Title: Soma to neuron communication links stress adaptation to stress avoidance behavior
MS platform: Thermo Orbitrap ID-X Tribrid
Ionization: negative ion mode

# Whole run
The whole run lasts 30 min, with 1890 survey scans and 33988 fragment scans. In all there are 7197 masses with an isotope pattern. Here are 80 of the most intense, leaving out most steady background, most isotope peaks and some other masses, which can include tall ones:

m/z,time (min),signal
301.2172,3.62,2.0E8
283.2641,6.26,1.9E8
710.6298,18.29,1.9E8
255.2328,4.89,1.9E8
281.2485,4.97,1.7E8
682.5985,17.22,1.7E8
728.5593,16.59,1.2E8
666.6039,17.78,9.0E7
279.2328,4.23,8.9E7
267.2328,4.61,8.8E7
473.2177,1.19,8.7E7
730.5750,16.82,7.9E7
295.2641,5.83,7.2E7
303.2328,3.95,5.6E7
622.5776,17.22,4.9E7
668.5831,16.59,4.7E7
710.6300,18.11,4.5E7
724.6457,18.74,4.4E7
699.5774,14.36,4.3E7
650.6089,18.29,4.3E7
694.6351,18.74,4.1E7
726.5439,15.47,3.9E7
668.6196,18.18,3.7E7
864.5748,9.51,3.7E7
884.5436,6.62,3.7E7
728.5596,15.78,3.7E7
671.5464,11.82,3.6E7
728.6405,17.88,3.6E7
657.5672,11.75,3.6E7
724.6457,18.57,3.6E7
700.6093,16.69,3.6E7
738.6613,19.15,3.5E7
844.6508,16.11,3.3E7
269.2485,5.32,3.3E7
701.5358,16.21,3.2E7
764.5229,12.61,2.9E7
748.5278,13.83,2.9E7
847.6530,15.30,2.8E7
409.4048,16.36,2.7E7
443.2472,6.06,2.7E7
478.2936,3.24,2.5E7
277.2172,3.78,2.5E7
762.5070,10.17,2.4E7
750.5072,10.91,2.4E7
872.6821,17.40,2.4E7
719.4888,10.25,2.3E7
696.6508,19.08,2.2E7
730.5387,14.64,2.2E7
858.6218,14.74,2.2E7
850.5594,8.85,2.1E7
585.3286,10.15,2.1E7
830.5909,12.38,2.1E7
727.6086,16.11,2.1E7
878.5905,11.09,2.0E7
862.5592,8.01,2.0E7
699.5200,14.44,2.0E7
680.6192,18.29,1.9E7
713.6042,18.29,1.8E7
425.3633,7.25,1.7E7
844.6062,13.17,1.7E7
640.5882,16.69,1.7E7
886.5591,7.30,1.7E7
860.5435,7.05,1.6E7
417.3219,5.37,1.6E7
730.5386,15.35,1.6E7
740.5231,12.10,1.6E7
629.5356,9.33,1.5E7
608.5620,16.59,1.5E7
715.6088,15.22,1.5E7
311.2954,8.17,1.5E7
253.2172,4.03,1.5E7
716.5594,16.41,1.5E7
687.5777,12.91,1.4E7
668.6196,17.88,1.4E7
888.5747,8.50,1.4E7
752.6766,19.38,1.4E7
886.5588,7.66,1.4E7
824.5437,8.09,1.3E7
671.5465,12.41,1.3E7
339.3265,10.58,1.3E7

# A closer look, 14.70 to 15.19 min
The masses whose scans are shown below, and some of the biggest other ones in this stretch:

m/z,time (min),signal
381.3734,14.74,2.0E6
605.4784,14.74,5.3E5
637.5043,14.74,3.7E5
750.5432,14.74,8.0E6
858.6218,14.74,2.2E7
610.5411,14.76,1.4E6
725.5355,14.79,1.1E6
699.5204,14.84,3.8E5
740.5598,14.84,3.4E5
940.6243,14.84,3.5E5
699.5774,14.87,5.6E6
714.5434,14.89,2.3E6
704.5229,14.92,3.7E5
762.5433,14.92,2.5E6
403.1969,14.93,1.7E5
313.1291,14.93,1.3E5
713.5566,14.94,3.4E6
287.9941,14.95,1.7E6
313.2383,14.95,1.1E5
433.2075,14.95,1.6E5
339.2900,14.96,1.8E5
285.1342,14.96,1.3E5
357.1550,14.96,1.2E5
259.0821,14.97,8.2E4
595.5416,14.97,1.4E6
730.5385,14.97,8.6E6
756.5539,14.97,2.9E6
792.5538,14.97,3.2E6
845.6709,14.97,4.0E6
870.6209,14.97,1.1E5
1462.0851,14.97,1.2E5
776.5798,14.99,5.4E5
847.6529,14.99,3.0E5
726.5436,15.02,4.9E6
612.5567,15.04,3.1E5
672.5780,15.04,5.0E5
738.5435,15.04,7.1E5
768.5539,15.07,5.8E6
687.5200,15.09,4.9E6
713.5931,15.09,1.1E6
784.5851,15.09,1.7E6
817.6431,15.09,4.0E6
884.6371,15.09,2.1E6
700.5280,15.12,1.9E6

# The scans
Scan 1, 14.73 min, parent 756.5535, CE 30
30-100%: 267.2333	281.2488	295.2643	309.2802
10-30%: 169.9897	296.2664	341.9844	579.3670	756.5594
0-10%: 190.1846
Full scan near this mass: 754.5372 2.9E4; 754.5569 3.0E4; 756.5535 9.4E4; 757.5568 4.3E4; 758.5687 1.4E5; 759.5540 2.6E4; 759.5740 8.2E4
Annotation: Likely formula C42H80NO8P ([M-H]-, ion C42H79NO8P-). Estimated probability 0.95. Likely class: Glycerophospholipids.
Peak assignments: 267.2333: C17H31O2-; 281.2488: C18H33O2-; 295.2643: C19H35O2-; 309.2802: C20H37O2-; 756.5594: C42H79NO8P- (precursor)

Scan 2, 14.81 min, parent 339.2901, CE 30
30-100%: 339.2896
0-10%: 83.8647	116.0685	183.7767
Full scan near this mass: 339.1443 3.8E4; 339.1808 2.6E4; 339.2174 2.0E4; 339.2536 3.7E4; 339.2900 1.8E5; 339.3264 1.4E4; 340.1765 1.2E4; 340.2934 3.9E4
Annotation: Tentative composition C21H39O3-.

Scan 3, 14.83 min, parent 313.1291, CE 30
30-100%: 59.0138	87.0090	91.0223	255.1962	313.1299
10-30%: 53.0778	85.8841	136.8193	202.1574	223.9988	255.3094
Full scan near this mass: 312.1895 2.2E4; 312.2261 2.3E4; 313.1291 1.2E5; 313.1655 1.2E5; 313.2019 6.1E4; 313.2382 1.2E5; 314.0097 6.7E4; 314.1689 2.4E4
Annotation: Tentative composition C15H21O7-. This ion alone may not settle the call. The spectrum may be mixed.

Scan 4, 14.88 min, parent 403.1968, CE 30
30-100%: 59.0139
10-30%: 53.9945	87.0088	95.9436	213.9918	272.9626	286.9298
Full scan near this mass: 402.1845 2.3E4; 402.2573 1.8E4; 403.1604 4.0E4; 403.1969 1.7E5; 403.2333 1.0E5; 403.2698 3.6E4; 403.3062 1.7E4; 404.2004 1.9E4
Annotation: Composition C19H31O9-; not identified further. This scan alone may not settle the call. Estimated probability 0.94. The spectrum may be mixed.
Peak assignments: 59.0139: C2H3O2-; 87.0088: C3H3O3-

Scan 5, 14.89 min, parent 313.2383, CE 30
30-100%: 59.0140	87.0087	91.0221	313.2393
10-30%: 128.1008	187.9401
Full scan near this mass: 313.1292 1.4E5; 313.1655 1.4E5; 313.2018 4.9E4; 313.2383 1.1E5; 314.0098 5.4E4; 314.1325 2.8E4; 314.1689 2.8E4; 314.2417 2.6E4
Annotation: Tentative composition C18H33O4-. Estimated probability 0.90. The spectrum may be mixed.
Peak assignments: 59.0140: C2H3O2-; 87.0087: C3H3O3-; 313.2393: C18H33O4- (precursor)

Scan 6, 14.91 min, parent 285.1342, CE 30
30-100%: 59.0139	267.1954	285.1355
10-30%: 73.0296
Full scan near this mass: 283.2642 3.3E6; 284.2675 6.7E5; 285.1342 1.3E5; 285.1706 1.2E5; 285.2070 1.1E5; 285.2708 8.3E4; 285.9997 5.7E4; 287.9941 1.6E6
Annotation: Composition C14H21O6-; not identified further. This scan alone may not settle the call. Estimated probability 0.96. The spectrum may be mixed.
Peak assignments: 59.0139: C2H3O2-; 73.0296: C3H5O2-; 285.1355: C14H21O6- (precursor)

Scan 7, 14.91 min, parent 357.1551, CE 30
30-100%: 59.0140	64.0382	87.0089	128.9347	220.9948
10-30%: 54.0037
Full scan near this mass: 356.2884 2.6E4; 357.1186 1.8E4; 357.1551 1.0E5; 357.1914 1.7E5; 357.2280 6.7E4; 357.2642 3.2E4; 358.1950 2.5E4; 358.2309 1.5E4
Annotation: Composition C17H25O8-; not identified further. This scan alone may not settle the call. Estimated probability 0.96. The spectrum may be mixed.
Peak assignments: 59.0140: C2H3O2-; 87.0089: C3H3O3-

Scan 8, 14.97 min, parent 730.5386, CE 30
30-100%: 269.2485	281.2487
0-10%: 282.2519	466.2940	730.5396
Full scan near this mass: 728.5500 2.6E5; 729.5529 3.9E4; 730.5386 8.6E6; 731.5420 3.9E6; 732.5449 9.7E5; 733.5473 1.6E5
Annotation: [M-H]- of PE 17:0_18:1, C40H78NO8P (rule-based lipid annotation).
Peak assignments: 269.2485: C17H33O2-; 281.2487: C18H33O2-; 466.2940: C22H45NO7P-; 730.5396: C40H77NO8P- (precursor)

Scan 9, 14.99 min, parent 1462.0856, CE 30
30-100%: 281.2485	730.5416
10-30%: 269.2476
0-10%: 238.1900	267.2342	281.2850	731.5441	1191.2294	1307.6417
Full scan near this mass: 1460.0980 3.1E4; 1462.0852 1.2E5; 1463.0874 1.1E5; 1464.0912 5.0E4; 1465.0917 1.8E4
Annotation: Comes out with scan 8, and together they fit one molecule, C40H78NO8P, as [M-H]- there and [2M-H]- here. Probably PE 35:1, C40H78NO8P, as [2M-H]-. This ion alone may not settle the call. Estimated probability 0.82.
Peak assignments: 269.2476: C17H33O2-; 281.2485: C18H33O2-; 281.2850: C19H37O-

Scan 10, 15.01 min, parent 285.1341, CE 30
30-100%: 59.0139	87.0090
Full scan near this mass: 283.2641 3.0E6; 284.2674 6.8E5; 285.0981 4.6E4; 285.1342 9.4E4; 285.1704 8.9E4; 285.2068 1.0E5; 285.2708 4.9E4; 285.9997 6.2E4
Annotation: Composition C14H21O6-; not identified further. Estimated probability 0.98.
Peak assignments: 59.0139: C2H3O2-; 87.0090: C3H3O3-

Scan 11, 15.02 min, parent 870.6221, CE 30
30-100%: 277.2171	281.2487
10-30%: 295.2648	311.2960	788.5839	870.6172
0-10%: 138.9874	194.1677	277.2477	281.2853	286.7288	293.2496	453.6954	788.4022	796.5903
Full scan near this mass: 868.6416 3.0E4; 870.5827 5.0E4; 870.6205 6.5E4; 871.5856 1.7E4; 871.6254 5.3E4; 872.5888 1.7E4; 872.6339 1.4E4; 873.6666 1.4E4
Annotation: [M+CH3COO]- of PC 18:3_20:0, C46H86NO8P (rule-based lipid annotation). Chain lengths come from the fragments; sn-positions and double-bond positions are open.
Peak assignments: 277.2171: C18H29O2-; 281.2487: C18H33O2-; 281.2853: C19H37O-; 295.2648: C19H35O2-; 311.2960: C20H39O2-; 870.6172: C48H89NO10P- (precursor)

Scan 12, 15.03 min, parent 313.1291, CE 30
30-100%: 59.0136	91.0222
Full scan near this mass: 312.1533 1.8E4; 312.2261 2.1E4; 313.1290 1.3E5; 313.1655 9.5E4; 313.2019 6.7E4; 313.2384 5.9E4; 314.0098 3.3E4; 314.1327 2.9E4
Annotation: Composition C15H21O7-; not identified further. This ion alone may not settle the call. Estimated probability 0.96.
Peak assignments: 59.0136: C2H3O2-

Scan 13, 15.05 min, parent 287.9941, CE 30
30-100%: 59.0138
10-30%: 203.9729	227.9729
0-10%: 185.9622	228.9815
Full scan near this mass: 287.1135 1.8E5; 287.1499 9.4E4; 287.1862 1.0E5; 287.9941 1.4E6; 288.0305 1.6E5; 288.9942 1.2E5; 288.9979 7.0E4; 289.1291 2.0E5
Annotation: Candidate ion formulas, none certain: C8H8N3O5P2-, score 0.53. The first would be C8H9N3O5P2 as [M-H]-. If C8H8N3O5P2-: assigned product ions: 227.9729 C6H4N3O3P2-, 203.9729 C4H4N3O3P2-, 59.0138 C2H3O2-. Neutral losses: C2H4O2 to 227.9729.

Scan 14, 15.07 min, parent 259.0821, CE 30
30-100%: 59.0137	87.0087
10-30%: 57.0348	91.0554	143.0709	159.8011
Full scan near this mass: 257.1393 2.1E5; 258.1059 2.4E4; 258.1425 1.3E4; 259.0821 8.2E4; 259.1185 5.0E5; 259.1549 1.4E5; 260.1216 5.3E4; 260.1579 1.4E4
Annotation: Composition C11H15O7-; not identified further. Estimated probability 0.99.
Peak assignments: 57.0348: C3H5O-; 59.0137: C2H3O2-; 87.0087: C3H3O3-; 91.0554: C7H7-; 143.0709: C7H11O3-

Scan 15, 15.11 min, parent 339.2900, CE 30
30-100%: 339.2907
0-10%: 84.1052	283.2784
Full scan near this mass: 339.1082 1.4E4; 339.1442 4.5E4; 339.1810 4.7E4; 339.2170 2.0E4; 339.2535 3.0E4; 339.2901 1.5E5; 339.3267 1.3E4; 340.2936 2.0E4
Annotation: Composition C21H39O3-; not identified further. This scan alone may not settle the call. The spectrum may be mixed.

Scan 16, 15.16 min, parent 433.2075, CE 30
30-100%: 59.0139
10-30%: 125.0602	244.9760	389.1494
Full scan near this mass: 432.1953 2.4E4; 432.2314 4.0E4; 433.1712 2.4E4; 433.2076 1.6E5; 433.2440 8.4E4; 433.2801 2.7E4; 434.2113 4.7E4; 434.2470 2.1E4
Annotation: Tentative composition C20H33O10-. Estimated probability 0.85.
Peak assignments: 59.0139: C2H3O2-; 125.0602: C7H9O2-

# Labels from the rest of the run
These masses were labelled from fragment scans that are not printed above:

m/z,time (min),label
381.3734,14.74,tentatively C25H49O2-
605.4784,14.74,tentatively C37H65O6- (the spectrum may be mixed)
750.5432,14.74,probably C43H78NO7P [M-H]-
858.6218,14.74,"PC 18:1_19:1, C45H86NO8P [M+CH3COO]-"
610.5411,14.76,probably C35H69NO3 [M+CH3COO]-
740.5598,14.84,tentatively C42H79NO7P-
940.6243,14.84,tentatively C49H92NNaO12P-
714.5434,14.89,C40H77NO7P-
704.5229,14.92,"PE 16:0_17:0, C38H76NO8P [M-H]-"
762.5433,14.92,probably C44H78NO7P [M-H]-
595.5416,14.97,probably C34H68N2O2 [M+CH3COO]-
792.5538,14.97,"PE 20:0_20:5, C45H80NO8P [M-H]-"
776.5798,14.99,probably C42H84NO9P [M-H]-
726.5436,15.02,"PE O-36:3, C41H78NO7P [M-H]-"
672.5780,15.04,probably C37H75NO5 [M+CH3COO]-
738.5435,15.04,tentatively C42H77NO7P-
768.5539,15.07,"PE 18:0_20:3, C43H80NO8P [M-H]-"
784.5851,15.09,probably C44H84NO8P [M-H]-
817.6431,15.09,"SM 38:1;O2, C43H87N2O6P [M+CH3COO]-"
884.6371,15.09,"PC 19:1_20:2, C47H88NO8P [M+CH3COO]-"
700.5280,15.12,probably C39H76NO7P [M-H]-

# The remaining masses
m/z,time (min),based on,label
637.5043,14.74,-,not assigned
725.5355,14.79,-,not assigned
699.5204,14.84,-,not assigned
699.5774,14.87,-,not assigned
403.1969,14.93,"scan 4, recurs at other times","probably C19H31O9- (the spectrum may be mixed) (perhaps background, or a peak's tail)"
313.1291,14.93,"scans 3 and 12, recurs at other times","tentatively C15H21O7- (the spectrum may be mixed) (perhaps background, or a peak's tail)"
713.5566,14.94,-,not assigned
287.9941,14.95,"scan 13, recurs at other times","not assigned (perhaps background, or a peak's tail)"
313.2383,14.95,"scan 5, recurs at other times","tentatively C18H33O4- (the spectrum may be mixed) (perhaps background, or a peak's tail)"
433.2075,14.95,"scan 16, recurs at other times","tentatively C20H33O10- (perhaps background, or a peak's tail)"
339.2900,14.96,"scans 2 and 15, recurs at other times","tentatively C21H39O3- (perhaps background, or a peak's tail)"
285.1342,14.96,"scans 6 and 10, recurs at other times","probably C14H21O6- (the spectrum may be mixed) (perhaps background, or a peak's tail)"
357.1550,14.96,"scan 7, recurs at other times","probably C17H25O8- (the spectrum may be mixed) (perhaps background, or a peak's tail)"
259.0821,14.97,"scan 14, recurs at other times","C11H15O7- (perhaps background, or a peak's tail)"
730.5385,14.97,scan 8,"PE 17:0_18:1, C40H78NO8P [M-H]-"
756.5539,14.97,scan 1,probably C42H80NO8P [M-H]-
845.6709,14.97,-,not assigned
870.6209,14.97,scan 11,"PC 18:3_20:0, C46H86NO8P [M+CH3COO]-"
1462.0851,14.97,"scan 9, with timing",probably [2M-H]- of the molecule that gives 730.5385 (PE 17:0_18:1)
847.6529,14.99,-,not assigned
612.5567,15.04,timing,probably [M-H]- of the molecule that gives 672.5780 (C37H75NO5)
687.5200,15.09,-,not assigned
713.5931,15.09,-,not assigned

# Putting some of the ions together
- At 14.97 min, 2 masses probably come from one molecule, PE 17:0_18:1 (C40H78NO8P): 730.5385 [M-H]- and 1462.0851 [2M-H]-.
- At 15.04 min, 2 masses probably come from one molecule, C37H75NO5: 672.5780 [M+CH3COO]- and 612.5567 [M-H]-.